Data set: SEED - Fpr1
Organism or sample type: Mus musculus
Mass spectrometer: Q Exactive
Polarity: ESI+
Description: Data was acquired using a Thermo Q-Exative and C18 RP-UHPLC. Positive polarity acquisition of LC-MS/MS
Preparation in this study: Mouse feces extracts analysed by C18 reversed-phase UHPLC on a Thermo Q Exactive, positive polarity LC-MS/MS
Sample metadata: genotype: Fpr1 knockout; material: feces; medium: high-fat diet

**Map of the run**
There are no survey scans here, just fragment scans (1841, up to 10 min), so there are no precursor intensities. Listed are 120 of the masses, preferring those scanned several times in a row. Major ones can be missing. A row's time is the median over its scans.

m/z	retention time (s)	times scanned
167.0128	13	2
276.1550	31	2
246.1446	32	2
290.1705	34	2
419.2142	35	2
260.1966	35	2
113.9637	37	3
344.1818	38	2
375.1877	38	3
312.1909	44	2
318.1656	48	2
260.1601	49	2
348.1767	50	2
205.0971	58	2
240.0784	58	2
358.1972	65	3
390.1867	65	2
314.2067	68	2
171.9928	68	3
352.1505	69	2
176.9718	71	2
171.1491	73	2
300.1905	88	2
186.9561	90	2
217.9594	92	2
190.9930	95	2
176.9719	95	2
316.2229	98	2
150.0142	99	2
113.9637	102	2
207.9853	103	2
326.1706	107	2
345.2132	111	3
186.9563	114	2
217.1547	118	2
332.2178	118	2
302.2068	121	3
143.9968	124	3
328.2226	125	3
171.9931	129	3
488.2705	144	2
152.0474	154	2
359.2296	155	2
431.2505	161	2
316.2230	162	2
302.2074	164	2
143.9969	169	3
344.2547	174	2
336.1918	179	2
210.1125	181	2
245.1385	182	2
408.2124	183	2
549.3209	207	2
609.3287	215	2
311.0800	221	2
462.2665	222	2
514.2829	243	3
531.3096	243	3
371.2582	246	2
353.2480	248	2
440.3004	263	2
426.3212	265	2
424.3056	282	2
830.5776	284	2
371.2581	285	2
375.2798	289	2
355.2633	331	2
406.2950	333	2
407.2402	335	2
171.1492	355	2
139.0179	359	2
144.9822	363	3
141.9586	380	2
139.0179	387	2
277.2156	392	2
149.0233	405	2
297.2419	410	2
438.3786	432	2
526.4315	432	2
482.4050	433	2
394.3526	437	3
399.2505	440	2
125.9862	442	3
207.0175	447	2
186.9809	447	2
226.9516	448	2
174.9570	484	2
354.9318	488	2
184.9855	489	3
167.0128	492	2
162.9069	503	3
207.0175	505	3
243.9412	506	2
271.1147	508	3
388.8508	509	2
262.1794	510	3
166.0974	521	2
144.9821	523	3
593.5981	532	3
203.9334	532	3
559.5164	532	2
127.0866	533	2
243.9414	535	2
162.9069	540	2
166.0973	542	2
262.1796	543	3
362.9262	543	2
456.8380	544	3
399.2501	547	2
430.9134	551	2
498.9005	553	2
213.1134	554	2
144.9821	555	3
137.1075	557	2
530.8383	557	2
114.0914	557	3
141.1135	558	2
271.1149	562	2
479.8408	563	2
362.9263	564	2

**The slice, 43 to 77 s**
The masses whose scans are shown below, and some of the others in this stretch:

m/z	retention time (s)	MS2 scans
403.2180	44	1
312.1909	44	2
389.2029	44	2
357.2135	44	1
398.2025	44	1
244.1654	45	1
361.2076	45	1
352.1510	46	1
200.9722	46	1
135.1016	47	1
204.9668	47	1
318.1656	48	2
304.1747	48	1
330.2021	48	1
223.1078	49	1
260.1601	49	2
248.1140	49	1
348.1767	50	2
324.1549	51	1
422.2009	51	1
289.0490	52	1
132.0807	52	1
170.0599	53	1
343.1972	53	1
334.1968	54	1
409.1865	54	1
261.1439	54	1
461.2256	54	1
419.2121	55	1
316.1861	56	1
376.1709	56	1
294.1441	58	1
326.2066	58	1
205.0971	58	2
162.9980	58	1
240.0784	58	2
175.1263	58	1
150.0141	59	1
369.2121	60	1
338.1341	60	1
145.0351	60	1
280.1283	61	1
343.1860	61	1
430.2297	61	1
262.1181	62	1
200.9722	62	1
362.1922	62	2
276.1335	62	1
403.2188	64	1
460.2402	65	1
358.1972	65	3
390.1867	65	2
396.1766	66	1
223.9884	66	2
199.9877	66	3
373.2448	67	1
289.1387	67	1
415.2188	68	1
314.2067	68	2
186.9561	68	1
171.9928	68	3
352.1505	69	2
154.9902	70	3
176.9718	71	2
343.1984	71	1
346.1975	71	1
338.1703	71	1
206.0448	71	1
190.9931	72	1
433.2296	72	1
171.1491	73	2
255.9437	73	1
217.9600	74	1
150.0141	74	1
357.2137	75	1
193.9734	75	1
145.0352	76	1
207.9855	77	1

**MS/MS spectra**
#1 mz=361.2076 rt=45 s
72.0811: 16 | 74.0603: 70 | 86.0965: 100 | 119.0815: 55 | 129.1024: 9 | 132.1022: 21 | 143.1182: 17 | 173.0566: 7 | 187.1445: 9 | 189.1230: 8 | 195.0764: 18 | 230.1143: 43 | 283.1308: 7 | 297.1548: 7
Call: Ion C15H29N4O6+, likely [M+H]+ of C15H28N4O6; structure open. (p = 0.75).
Annotated peaks: 297.1548 = C13H21N4O4+; 230.1143 = C9H16N3O4+ (C6H13NO2 lost); 195.0764 = C9H11N2O3+; 189.1230 = C8H17N2O3+ (C7H12N2O3 lost); 187.1445 = C9H19N2O2+ (C6H10N2O4 lost); 173.0566 = C6H9N2O4+ (C9H20N2O2 lost); 143.1182 = C7H15N2O+; 132.1022 = C6H14NO2+; 129.1024 = C6H13N2O+; 119.0815 = C4H11N2O2+; 86.0965 = C5H12N+; 74.0603 = C3H8NO+; 72.0811 = C4H10N+

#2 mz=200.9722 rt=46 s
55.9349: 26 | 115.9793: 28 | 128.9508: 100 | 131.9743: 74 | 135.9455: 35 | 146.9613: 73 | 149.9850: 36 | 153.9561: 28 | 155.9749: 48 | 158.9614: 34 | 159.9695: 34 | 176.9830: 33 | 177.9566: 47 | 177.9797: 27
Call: Probably not a sample metabolite as such: iron adduct ion, FeC5H7NO4+. A better scan would help confirm this. (p = 0.95)

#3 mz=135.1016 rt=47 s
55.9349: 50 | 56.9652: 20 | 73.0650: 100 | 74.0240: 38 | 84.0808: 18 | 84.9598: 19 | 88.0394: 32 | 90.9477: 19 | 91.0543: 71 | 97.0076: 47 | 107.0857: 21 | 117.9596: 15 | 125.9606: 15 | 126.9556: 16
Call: By mass alone: 84.0808 C5H10N+, 73.0650 C4H9O+.

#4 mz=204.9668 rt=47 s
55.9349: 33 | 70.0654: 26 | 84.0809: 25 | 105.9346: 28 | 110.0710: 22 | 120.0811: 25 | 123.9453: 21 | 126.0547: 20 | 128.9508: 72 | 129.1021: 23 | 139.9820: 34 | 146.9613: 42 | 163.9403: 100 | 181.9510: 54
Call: Likely inorganic or metal-containing ion. (p = 0.80)

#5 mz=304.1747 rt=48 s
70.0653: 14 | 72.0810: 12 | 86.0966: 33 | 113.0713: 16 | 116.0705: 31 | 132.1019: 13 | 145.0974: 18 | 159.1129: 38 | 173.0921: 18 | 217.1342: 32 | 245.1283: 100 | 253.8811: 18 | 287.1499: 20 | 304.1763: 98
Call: Tentative composition C14H26NO6+. A better scan would help confirm this. Some main peaks are unassigned, so the spectrum may be mixed.

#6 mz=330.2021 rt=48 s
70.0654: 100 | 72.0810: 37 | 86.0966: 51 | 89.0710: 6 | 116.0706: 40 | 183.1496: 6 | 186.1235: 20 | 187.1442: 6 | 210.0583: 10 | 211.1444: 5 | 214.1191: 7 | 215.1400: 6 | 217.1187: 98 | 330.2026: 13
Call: Tentatively Ile-Thr-Pro, CCC(C)C(N)C(=O)NC(C(=O)N1CCCC1C(=O)O)C(C)O or a related isomer (C15H27N3O5, [M+H]+). (p = 0.51). Likely class: Carboxylic acids and derivatives.
Ranked candidates for C15H27N3O5 [M+H]+: Ile-Thr-Pro, CCC(C)C(N)C(=O)NC(C(=O)N1CCCC1C(=O)O)C(C)O: 10%; Leu-Thr-Pro, CC(C)CC(N)C(=O)NC(C(=O)N1CCCC1C(=O)O)C(C)O: 7%; something else: 83%
Annotated peaks: 330.2026 = precursor; 217.1187 = C9H17N2O4+ (C6H11NO lost); 215.1400 = C10H19N2O3+ (C5H9NO2 lost); 214.1191 = C9H16N3O3+ (C6H12O2 lost); 211.1444 = C11H19N2O2+ (C4H9NO3 lost); 187.1442 = C9H19N2O2+ (C6H9NO3 lost); 186.1235 = C8H16N3O2+ (C7H12O3 lost); 183.1496 = C10H19N2O+ (C5H9NO4 lost); 116.0706 = C5H10NO2+; 89.0710 = C3H9N2O+; 86.0966 = C5H12N+; 72.0810 = C4H10N+; 70.0654 = C4H8N+

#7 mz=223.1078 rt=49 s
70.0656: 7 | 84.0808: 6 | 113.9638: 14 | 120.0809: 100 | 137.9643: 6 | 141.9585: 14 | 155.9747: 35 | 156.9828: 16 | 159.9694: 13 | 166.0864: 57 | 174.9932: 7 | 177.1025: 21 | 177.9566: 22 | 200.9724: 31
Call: [M+H]+ of C11H14N2O3; probably Glycyl-phenylalanine, NCC(=O)NC(Cc1ccccc1)C(=O)O or a near isomer. (p = 0.87).
Annotated peaks: 177.1025 = C10H13N2O+ (CH2O2 lost); 166.0864 = C9H12NO2+ (C2H3NO lost); 120.0809 = C8H10N+ (C3H5NO3 lost); 84.0808 = C5H10N+ (C6H5NO3 lost); 70.0656 = C4H8N+ (C7H7NO3 lost)

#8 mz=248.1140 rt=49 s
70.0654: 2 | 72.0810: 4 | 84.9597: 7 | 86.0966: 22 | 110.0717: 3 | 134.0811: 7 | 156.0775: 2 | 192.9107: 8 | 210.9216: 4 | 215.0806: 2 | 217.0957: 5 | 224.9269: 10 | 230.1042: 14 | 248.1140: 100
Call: Tentative composition C10H18NO6+. A better scan would help confirm this.

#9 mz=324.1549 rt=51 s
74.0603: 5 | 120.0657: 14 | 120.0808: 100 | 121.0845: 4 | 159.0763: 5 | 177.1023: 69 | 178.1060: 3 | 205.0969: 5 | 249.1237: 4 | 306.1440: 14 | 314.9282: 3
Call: Tentatively Gly-Phe-Thr, CC(O)C(NC(=O)C(Cc1ccccc1)NC(=O)CN)C(=O)O or a related isomer (C15H21N3O5, [M+H]+). (p = 0.60).
Annotated peaks: 306.1440 = C15H20N3O4+ (H2O lost); 205.0969 = C11H13N2O2+ (C4H9NO3 lost); 177.1023 = C10H13N2O+ (C5H9NO4 lost); 159.0763 = C6H11N2O3+ (C9H11NO2 lost); 120.0808 = C8H10N+; 120.0657 = C4H10NO3+; 74.0603 = C3H8NO+

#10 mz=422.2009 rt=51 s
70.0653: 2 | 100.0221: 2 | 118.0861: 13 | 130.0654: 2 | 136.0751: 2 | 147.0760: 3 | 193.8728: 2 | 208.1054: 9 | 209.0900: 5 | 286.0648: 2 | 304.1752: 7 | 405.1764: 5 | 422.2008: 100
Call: Tentative composition C17H29N5NaO6+. (p = 0.83).
Ranked candidates for C17H29N5O6 [M+Na]+: CC(N)C(=O)NC(C)C(=O)NC(C)C(=O)N1CCCC1C(=O)NC(C)C(=O)O: 13%; CC(NC(=O)C1CCCN1)C(=O)NC(CC(N)=O)C(=O)NC(C(=O)O)C(C)C (in silico): 3%; CC(NC(=O)C1CCCN1C(=O)C(CC(N)=O)NC(=O)C(N)C(C)C)C(=O)O (in silico): 3%; something else: 81%
Annotated peaks: 422.2008 = precursor; 209.0900 = C8H14N2NaO3+; 208.1054 = C8H15N3NaO2+; 147.0760 = C5H11N2O3+; 136.0751 = C8H10NO+; 130.0654 = C9H8N+; 118.0861 = C5H12NO2+; 70.0653 = C4H8N+

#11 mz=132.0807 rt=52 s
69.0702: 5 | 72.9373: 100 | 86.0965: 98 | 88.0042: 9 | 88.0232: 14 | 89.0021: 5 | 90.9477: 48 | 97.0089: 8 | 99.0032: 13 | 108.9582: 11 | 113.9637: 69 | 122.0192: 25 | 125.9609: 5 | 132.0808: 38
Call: Tentative composition C9H10N+. Some main peaks are unassigned, so the spectrum may be mixed.

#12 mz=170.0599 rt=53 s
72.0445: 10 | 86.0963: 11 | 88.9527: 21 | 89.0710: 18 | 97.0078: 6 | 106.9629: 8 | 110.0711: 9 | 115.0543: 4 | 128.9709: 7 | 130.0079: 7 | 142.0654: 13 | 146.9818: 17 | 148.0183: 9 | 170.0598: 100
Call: The ion is C11H8NO+. Possibly formed in the source.

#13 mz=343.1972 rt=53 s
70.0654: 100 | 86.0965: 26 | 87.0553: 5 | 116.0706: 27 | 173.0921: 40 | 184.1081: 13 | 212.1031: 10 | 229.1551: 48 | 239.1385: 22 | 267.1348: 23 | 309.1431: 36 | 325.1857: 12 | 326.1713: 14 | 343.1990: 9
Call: Tentatively Asn-Pro-Ile, CCC(C)C(NC(=O)C1CCCN1C(=O)C(N)CC(N)=O)C(=O)O or a related isomer (C15H26N4O5, [M+H]+). (p = 0.52).
Ranked candidates for C15H26N4O5 [M+H]+: Asn-Pro-Ile, CCC(C)C(NC(=O)C1CCCN1C(=O)C(N)CC(N)=O)C(=O)O: 14%; Asn-Pro-Leu, CC(C)CC(NC(=O)C1CCCN1C(=O)C(N)CC(N)=O)C(=O)O: 8%; something else: 78%
Annotated peaks: 343.1990 = precursor; 326.1713 = C15H24N3O5+ (NH3 lost); 267.1348 = C13H19N2O4+ (C2H8N2O lost); 239.1385 = C12H19N2O3+ (C3H8N2O2 lost); 229.1551 = C11H21N2O3+ (C4H6N2O2 lost); 212.1031 = C9H14N3O3+ (C6H13NO2 lost); 184.1081 = C8H14N3O2+ (C7H13NO3 lost); 173.0921 = C7H13N2O3+ (C8H14N2O2 lost); 116.0706 = C5H10NO2+; 87.0553 = C3H7N2O+; 86.0965 = C5H12N+; 70.0654 = C4H8N+

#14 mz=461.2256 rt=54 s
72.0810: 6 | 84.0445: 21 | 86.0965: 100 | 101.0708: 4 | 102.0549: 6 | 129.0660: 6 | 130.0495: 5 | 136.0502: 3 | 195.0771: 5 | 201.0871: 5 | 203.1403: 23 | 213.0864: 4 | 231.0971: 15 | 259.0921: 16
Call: Ion C19H33N4O9+, likely [M+H]+ of C19H32N4O9; structure open. (p = 0.91).
Annotated peaks: 259.0921 = C10H15N2O6+; 231.0971 = C9H15N2O5+; 201.0871 = C8H13N2O4+; 195.0771 = C9H11N2O3+; 130.0495 = C5H8NO3+; 129.0660 = C5H9N2O2+; 102.0549 = C4H8NO2+; 101.0708 = C4H9N2O+; 86.0965 = C5H12N+; 84.0445 = C4H6NO+; 72.0810 = C4H10N+

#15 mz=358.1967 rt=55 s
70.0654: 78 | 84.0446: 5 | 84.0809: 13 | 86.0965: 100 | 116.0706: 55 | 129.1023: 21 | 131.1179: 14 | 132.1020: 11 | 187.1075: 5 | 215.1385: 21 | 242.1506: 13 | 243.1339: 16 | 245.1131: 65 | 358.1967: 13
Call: Tentatively Ile-Pro-Glu, CCC(C)C(N)C(=O)N1CCCC1C(=O)NC(CCC(=O)O)C(=O)O or a related isomer (C16H27N3O6, [M+H]+). A better scan would help confirm this. (p = 0.52).
Ranked candidates for C16H27N3O6 [M+H]+: Ile-Pro-Glu, CCC(C)C(N)C(=O)N1CCCC1C(=O)NC(CCC(=O)O)C(=O)O: 11%; Leu-Pro-Glu, CC(C)CC(N)C(=O)N1CCCC1C(=O)NC(CCC(=O)O)C(=O)O: 8%; something else: 81%
Annotated peaks: 358.1967 = precursor; 245.1131 = C10H17N2O5+ (C6H11NO lost); 243.1339 = C11H19N2O4+ (C5H9NO2 lost); 242.1506 = C11H20N3O3+ (C5H8O3 lost); 215.1385 = C10H19N2O3+ (C6H9NO3 lost); 187.1075 = C8H15N2O3+ (C8H13NO3 lost); 132.1020 = C6H14NO2+; 131.1179 = C6H15N2O+; 129.1023 = C6H13N2O+; 116.0706 = C5H10NO2+; 86.0965 = C5H12N+; 84.0809 = C5H10N+; 84.0446 = C4H6NO+; 70.0654 = C4H8N+

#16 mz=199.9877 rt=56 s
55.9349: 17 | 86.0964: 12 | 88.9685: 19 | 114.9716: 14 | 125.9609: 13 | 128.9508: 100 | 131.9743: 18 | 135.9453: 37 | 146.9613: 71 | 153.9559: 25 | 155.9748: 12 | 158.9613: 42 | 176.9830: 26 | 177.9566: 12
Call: Likely inorganic or metal-containing ion. (p = 0.80)

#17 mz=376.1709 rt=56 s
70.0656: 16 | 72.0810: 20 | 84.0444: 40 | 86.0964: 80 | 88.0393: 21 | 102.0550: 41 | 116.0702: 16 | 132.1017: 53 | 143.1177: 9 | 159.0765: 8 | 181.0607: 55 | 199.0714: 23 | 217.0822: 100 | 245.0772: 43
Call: Ion C15H26N3O8+, likely [M+H]+ of C15H25N3O8; structure open. (p = 0.96). Likely class: Polypeptides.
Ranked candidates for C15H25N3O8 [M+H]+: Asp-Glu-Leu, CC(C)CC(NC(=O)C(CCC(=O)O)NC(=O)C(N)CC(=O)O)C(=O)O: 10%; Asp-Glu-Ile, CCC(C)C(NC(=O)C(CCC(=O)O)NC(=O)C(N)CC(=O)O)C(=O)O: 7%; Glu-Asp-Ile, CCC(C)C(NC(=O)C(CC(=O)O)NC(=O)C(N)CCC(=O)O)C(=O)O: 4%; something else: 79%
Annotated peaks: 245.0772 = C9H13N2O6+ (C6H13NO2 lost); 217.0822 = C8H13N2O5+ (C7H13NO3 lost); 199.0714 = C8H11N2O4+ (C7H15NO4 lost); 181.0607 = C8H9N2O3+ (C7H17NO5 lost); 159.0765 = C6H11N2O3+; 143.1177 = C7H15N2O+; 132.1017 = C6H14NO2+; 116.0702 = C5H10NO2+; 102.0550 = C4H8NO2+; 88.0393 = C3H6NO2+; 86.0964 = C5H12N+; 84.0444 = C4H6NO+; 72.0810 = C4H10N+; 70.0656 = C4H8N+

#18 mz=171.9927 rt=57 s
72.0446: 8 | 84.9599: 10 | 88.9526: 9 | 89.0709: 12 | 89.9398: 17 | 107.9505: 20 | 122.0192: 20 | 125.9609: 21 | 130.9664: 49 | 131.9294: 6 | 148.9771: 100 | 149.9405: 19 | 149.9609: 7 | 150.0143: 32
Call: Likely inorganic or metal-containing ion. (p = 0.80)

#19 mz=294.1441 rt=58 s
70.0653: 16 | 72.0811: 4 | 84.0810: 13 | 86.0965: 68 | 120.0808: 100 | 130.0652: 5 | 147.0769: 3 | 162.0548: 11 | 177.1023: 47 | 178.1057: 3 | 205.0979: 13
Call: Ion C14H20N3O4+, likely [M+H]+ of C14H19N3O4; structure open. (p = 0.91).
Annotated peaks: 205.0979 = C11H13N2O2+ (C3H7NO2 lost); 177.1023 = C10H13N2O+ (C4H7NO3 lost); 162.0548 = C9H8NO2+ (C5H12N2O2 lost); 130.0652 = C9H8N+ (C5H12N2O4 lost); 120.0808 = C8H10N+ (C6H10N2O4 lost); 86.0965 = C5H12N+; 84.0810 = C5H10N+; 70.0653 = C4H8N+

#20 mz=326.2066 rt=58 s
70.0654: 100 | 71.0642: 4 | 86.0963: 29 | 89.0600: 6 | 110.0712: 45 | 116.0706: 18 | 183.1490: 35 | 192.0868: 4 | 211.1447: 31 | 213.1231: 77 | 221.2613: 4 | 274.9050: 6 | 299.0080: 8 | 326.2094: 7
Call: Tentatively Ile-Pro-Pro, CCC(C)C(N)C(=O)N1CCCC1C(=O)N1CCCC1C(=O)O or a related isomer (C16H27N3O4, [M+H]+). (p = 0.55). Likely class: Polypeptides.
Annotated peaks: 326.2094 = precursor; 213.1231 = C10H17N2O3+ (C6H11NO lost); 211.1447 = C11H19N2O2+ (C5H9NO2 lost); 183.1490 = C10H19N2O+ (C6H9NO3 lost); 116.0706 = C5H10NO2+; 110.0712 = C5H8N3+; 86.0963 = C5H12N+; 70.0654 = C4H8N+

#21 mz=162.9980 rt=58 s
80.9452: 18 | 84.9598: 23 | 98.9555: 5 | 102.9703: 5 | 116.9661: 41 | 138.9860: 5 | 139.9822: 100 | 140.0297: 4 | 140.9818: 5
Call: Likely inorganic or metal-containing ion. (p = 0.80)

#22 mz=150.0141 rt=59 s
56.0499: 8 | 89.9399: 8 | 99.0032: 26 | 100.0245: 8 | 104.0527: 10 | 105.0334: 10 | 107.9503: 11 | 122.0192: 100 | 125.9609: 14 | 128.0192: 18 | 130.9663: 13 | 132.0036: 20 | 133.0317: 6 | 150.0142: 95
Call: Mass differences fit H2O to 132.0036, CO to 122.0192.

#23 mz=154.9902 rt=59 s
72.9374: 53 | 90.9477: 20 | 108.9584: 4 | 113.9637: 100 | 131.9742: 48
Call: Likely inorganic or metal-containing ion. (p = 0.80)

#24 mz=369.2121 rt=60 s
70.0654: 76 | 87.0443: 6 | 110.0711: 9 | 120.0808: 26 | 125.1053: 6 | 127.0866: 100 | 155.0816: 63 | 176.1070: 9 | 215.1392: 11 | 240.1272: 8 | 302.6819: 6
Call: Ion C17H29N4O5+, likely [M+H]+ of C17H28N4O5; structure open. (p = 0.97).
Ranked candidates for C17H28N4O5 [M+H]+: CC(C)C(NC(=O)C1CCCN1C(=O)C1CCCN1C(=O)CN)C(=O)O (in silico): 22%; something else: 78%
Annotated peaks: 215.1392 = C10H19N2O3+ (C7H10N2O2 lost); 176.1070 = C11H14NO+ (C6H15N3O4 lost); 155.0816 = C7H11N2O2+; 127.0866 = C6H11N2O+; 120.0808 = C8H10N+; 110.0711 = C5H8N3+; 87.0443 = C4H7O2+; 70.0654 = C4H8N+

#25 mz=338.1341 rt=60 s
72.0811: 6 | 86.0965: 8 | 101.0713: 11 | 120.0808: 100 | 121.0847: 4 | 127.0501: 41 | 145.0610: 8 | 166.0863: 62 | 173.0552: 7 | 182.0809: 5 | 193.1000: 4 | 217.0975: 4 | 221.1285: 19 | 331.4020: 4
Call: [M+H]+ of C15H19N3O6; probably Gly-Asp-Phe, NCC(=O)NC(CC(=O)O)C(=O)NC(Cc1ccccc1)C(=O)O or a near isomer. (p = 0.70). Likely class: Carboxylic acids and derivatives.
Annotated peaks: 221.1285 = C12H17N2O2+ (C3H3NO4 lost); 217.0975 = C12H13N2O2+ (C3H7NO4 lost); 182.0809 = C9H12NO3+ (C6H8N2O3 lost); 173.0552 = C6H9N2O4+ (C9H11NO2 lost); 166.0863 = C9H12NO2+ (C6H8N2O4 lost); 145.0610 = C5H9N2O3+ (C10H11NO3 lost); 127.0501 = C5H7N2O2+; 120.0808 = C8H10N+; 101.0713 = C4H9N2O+; 86.0965 = C5H12N+; 72.0811 = C4H10N+

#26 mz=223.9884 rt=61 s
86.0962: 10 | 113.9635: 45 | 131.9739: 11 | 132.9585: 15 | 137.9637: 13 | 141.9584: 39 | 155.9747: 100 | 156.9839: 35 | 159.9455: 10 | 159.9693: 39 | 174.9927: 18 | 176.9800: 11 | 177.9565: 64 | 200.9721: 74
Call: Likely inorganic or metal-containing ion. (p = 0.80)

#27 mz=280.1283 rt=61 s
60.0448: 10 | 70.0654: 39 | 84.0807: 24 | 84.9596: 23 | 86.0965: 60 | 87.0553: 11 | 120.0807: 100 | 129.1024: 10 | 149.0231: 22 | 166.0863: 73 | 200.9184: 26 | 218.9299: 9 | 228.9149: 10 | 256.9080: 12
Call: By mass alone: 129.1024 C6H13N2O+, 120.0807 C8H10N+, 87.0553 C3H7N2O+, 86.0965 C5H12N+, 84.0807 C5H10N+, 70.0654 C4H8N+, 60.0448 C2H6NO+.

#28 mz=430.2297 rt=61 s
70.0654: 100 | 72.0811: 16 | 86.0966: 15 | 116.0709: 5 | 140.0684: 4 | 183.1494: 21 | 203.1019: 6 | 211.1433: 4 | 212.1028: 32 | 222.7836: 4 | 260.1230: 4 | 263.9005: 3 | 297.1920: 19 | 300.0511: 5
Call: Ion C18H32N5O7+, likely [M+H]+ of C18H31N5O7; structure open. (p = 0.97).
Annotated peaks: 212.1028 = C9H14N3O3+; 211.1433 = C11H19N2O2+; 203.1019 = C8H15N2O4+; 183.1494 = C10H19N2O+; 116.0709 = C5H10NO2+; 86.0966 = C5H12N+; 72.0811 = C4H10N+; 70.0654 = C4H8N+

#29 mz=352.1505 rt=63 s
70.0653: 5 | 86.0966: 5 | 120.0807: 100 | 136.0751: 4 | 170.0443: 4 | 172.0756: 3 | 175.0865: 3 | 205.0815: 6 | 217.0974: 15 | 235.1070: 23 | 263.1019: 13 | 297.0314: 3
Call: [M+H]+ of C16H21N3O6; probably Phe-Asp-Ala, CC(NC(=O)C(CC(=O)O)NC(=O)C(N)Cc1ccccc1)C(=O)O or a near isomer. (p = 0.74). Likely class: Polypeptides.
Annotated peaks: 263.1019 = C13H15N2O4+ (C3H7NO2 lost); 235.1070 = C12H15N2O3+ (C4H7NO3 lost); 217.0974 = C12H13N2O2+ (C4H9NO4 lost); 205.0815 = C7H13N2O5+ (C9H9NO lost); 170.0443 = C7H8NO4+ (C9H14N2O2 lost); 136.0751 = C8H10NO+; 120.0807 = C8H10N+; 86.0966 = C5H12N+; 70.0653 = C4H8N+

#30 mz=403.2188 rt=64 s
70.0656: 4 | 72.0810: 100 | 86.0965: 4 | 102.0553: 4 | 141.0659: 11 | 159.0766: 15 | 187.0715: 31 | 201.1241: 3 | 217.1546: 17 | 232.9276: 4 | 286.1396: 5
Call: Ion C17H31N4O7+, likely [M+H]+ of C17H30N4O7; structure open. (p = 0.98). Likely class: Polypeptides.
Annotated peaks: 286.1396 = C12H20N3O5+ (C5H11NO2 lost); 217.1546 = C10H21N2O3+ (C7H10N2O4 lost); 187.0715 = C7H11N2O4+; 159.0766 = C6H11N2O3+; 141.0659 = C6H9N2O2+; 72.0810 = C4H10N+

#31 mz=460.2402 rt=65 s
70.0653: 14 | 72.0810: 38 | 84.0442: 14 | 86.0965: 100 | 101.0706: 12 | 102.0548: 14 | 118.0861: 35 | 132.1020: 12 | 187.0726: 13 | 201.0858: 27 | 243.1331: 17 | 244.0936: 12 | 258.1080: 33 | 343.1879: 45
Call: Ion C19H34N5O8+, likely [M+H]+ of C19H33N5O8; structure open. A better scan would help confirm this. (p = 0.80).
Annotated peaks: 258.1080 = C10H16N3O5+; 244.0936 = C9H14N3O5+; 201.0858 = C6H11N5O3+•; 132.1020 = C6H14NO2+; 118.0861 = C5H12NO2+; 102.0548 = C4H8NO2+; 101.0706 = C4H9N2O+; 86.0965 = C5H12N+; 84.0442 = C4H6NO+; 72.0810 = C4H10N+; 70.0653 = C4H8N+

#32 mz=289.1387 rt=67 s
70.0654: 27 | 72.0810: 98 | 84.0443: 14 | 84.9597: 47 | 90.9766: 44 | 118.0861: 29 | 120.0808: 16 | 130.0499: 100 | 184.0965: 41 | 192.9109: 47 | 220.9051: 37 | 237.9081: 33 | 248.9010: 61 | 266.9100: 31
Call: Ion C12H21N2O6+, likely [M+H]+ of C12H20N2O6; structure open. (p = 0.94).
Ranked candidates for C12H20N2O6 [M+H]+: CC(=O)NC(CCC(=O)NC(C(=O)O)C(C)C)C(=O)O (in silico): 13%; CCCC(NC(=O)CCC(NC(C)=O)C(=O)O)C(=O)O: 5%; something else: 82%
Annotated peaks: 184.0965 = C9H14NO3+ (C3H7NO3 lost); 130.0499 = C5H8NO3+ (C7H13NO3 lost); 120.0808 = C8H10N+ (C4H11NO6 lost); 118.0861 = C5H12NO2+ (C7H9NO4 lost); 84.0443 = C4H6NO+; 72.0810 = C4H10N+; 70.0654 = C4H8N+

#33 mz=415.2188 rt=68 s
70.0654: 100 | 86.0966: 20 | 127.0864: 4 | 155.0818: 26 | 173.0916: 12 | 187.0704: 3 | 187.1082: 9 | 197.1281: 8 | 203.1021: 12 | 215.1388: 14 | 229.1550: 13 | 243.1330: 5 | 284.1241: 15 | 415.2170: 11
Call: Ion C18H31N4O7+, likely [M+H]+ of C18H30N4O7; structure open. (p = 0.97). Likely class: Polypeptides.
Ranked candidates for C18H30N4O7 [M+H]+: CC(C)CC(NC(=O)C(CCC(=O)O)NC(=O)CNC(=O)C1CCCN1)C(=O)O (in silico): 11%; CCC(C)C(NC(=O)C(CCC(=O)O)NC(=O)CNC(=O)C1CCCN1)C(=O)O (in silico): 8%; something else: 81%
Annotated peaks: 415.2170 = precursor; 284.1241 = C12H18N3O5+ (C6H13NO2 lost); 229.1550 = C11H21N2O3+ (C7H10N2O4 lost); 215.1388 = C10H19N2O3+; 203.1021 = C8H15N2O4+; 197.1281 = C10H17N2O2+; 187.1082 = C8H15N2O3+; 173.0916 = C7H13N2O3+; 155.0818 = C7H11N2O2+; 127.0864 = C6H11N2O+; 86.0966 = C5H12N+; 70.0654 = C4H8N+

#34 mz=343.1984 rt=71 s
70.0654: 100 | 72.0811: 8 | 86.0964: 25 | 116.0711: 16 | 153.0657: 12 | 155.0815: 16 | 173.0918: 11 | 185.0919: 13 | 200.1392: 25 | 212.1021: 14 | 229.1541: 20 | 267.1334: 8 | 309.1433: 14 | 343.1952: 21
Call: Ion C15H27N4O5+, likely [M+H]+ of C15H26N4O5; structure open. (p = 0.96). Likely class: Carboxylic acids and derivatives.
Ranked candidates for C15H26N4O5 [M+H]+: Asn-Ile-Pro, CCC(C)C(NC(=O)C(N)CC(N)=O)C(=O)N1CCCC1C(=O)O: 11%; Asn-Leu-Pro, CC(C)CC(NC(=O)C(N)CC(N)=O)C(=O)N1CCCC1C(=O)O: 6%; something else: 83%
Annotated peaks: 343.1952 = precursor; 267.1334 = C13H19N2O4+ (C2H8N2O lost); 229.1541 = C11H21N2O3+ (C4H6N2O2 lost); 212.1021 = C9H14N3O3+ (C6H13NO2 lost); 200.1392 = C9H18N3O2+ (C6H9NO3 lost); 185.0919 = C8H13N2O3+ (C7H14N2O2 lost); 173.0918 = C7H13N2O3+ (C8H14N2O2 lost); 155.0815 = C7H11N2O2+ (C8H16N2O3 lost); 153.0657 = C7H9N2O2+ (C8H18N2O3 lost); 116.0711 = C5H10NO2+; 86.0964 = C5H12N+; 72.0811 = C4H10N+; 70.0654 = C4H8N+

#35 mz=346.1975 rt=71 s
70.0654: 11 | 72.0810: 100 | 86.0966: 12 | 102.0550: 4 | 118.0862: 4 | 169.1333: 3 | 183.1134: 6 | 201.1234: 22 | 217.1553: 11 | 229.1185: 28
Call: Ion C15H28N3O6+, likely [M+H]+ of C15H27N3O6; structure open. (p = 0.97).
Annotated peaks: 229.1185 = C10H17N2O4+ (C5H11NO2 lost); 217.1553 = C10H21N2O3+ (C5H7NO3 lost); 201.1234 = C9H17N2O3+ (C6H11NO3 lost); 183.1134 = C9H15N2O2+ (C6H13NO4 lost); 86.0966 = C5H12N+; 72.0810 = C4H10N+; 70.0654 = C4H8N+

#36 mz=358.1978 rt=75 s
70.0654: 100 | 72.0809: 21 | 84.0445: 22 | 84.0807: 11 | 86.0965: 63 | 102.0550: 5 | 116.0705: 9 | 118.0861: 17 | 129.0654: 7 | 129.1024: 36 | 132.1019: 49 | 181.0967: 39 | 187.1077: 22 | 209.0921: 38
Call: Ion C16H28N3O6+, likely [M+H]+ of C16H27N3O6; structure open. (p = 0.98).
Ranked candidates for C16H27N3O6 [M+H]+: Glu-Pro-Ile, CCC(C)C(NC(=O)C1CCCN1C(=O)C(N)CCC(=O)O)C(=O)O: 15%; Glu-Pro-Leu, CC(C)CC(NC(=O)C1CCCN1C(=O)C(N)CCC(=O)O)C(=O)O: 8%; Glu-Ile-Pro, CCC(C)C(NC(=O)C(N)CCC(=O)O)C(=O)N1CCCC1C(=O)O: 6%; something else: 71%
Annotated peaks: 209.0921 = C10H13N2O3+ (C6H15NO3 lost); 187.1077 = C8H15N2O3+ (C8H13NO3 lost); 181.0967 = C9H13N2O2+ (C7H15NO4 lost); 132.1019 = C6H14NO2+; 129.1024 = C6H13N2O+; 129.0654 = C5H9N2O2+; 118.0861 = C5H12NO2+; 116.0705 = C5H10NO2+; 102.0550 = C4H8NO2+; 86.0965 = C5H12N+; 84.0807 = C5H10N+; 84.0445 = C4H6NO+; 72.0809 = C4H10N+; 70.0654 = C4H8N+

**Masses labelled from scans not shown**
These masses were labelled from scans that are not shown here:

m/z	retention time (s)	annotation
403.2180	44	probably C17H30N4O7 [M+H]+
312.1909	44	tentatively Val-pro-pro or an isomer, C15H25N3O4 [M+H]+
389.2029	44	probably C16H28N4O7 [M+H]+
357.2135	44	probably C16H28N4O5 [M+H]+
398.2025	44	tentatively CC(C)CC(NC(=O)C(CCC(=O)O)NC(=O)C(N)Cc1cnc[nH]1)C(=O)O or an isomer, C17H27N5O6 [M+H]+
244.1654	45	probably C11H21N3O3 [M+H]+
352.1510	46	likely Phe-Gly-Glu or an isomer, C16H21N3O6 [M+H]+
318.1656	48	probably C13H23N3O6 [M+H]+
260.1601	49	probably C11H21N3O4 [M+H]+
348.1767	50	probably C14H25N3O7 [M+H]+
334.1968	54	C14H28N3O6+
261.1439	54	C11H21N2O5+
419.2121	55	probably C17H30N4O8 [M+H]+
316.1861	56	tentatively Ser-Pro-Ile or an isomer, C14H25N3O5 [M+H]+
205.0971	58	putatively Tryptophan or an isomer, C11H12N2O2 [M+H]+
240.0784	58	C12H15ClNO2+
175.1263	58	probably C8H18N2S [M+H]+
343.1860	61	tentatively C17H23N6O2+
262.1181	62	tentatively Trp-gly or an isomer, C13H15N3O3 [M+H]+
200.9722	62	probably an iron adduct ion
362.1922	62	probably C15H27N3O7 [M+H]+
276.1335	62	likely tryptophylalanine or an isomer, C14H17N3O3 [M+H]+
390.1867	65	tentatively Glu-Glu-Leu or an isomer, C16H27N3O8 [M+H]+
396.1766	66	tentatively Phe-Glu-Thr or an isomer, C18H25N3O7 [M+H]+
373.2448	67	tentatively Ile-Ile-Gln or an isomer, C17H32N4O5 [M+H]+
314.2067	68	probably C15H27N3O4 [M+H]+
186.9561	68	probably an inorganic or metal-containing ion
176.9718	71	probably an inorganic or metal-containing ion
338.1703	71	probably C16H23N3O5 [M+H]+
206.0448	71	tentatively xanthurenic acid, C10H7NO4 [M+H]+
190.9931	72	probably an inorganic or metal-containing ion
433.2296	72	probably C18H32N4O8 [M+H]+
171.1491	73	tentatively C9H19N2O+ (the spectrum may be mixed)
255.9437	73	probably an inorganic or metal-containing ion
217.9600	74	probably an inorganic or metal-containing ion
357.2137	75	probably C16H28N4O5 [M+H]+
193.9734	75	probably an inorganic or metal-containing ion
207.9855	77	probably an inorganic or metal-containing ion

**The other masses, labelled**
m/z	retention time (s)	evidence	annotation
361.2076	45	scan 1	probably C15H28N4O6 [M+H]+
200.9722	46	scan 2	probably an iron adduct ion
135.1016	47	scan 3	unknown
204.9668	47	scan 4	probably an inorganic or metal-containing ion
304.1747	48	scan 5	tentatively C14H26NO6+ (the spectrum may be mixed)
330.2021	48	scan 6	tentatively Ile-Thr-Pro or an isomer, C15H27N3O5 [M+H]+
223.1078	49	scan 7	likely Glycyl-phenylalanine or an isomer, C11H14N2O3 [M+H]+
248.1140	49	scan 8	tentatively C10H18NO6+
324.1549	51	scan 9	tentatively Gly-Phe-Thr or an isomer, C15H21N3O5 [M+H]+
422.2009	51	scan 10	tentatively C17H29N5NaO6+
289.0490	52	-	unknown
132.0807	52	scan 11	tentatively C9H10N+ (the spectrum may be mixed)
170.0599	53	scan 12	probably C11H8NO+
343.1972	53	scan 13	tentatively Asn-Pro-Ile or an isomer, C15H26N4O5 [M+H]+
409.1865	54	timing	probably [2M+H]+ of the molecule that gives 205.0971 (putatively Tryptophan or an isomer)
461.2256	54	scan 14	probably C19H32N4O9 [M+H]+
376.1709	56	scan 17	probably C15H25N3O8 [M+H]+
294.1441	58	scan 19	probably C14H19N3O4 [M+H]+
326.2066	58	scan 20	tentatively Ile-Pro-Pro or an isomer, C16H27N3O4 [M+H]+
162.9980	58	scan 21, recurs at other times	probably an inorganic or metal-containing ion (perhaps background, or a peak's tail)
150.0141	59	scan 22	unknown
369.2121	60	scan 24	probably C17H28N4O5 [M+H]+
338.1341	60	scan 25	likely Gly-Asp-Phe or an isomer, C15H19N3O6 [M+H]+
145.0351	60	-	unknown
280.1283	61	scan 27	unknown
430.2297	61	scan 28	probably C18H31N5O7 [M+H]+
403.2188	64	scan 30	probably C17H30N4O7 [M+H]+
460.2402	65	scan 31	probably C19H33N5O8 [M+H]+
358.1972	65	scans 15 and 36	tentatively Ile-Pro-Glu or an isomer, C16H27N3O6 [M+H]+
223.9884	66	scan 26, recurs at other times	probably an inorganic or metal-containing ion (perhaps background, or a peak's tail)
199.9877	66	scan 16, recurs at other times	probably an inorganic or metal-containing ion (perhaps background, or a peak's tail)
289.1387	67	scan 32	probably C12H20N2O6 [M+H]+
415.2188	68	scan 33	probably C18H30N4O7 [M+H]+
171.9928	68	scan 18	probably an inorganic or metal-containing ion
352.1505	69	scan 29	likely Phe-Asp-Ala or an isomer, C16H21N3O6 [M+H]+
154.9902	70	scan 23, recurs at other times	probably an inorganic or metal-containing ion (perhaps background, or a peak's tail)
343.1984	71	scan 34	probably C15H26N4O5 [M+H]+
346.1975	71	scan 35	probably C15H27N3O6 [M+H]+
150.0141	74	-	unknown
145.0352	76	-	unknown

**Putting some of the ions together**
- At 58 s, 2 masses probably come from one molecule, putatively Tryptophan or an isomer (C11H12N2O2): 205.0971 [M+H]+ and 409.1865 [2M+H]+.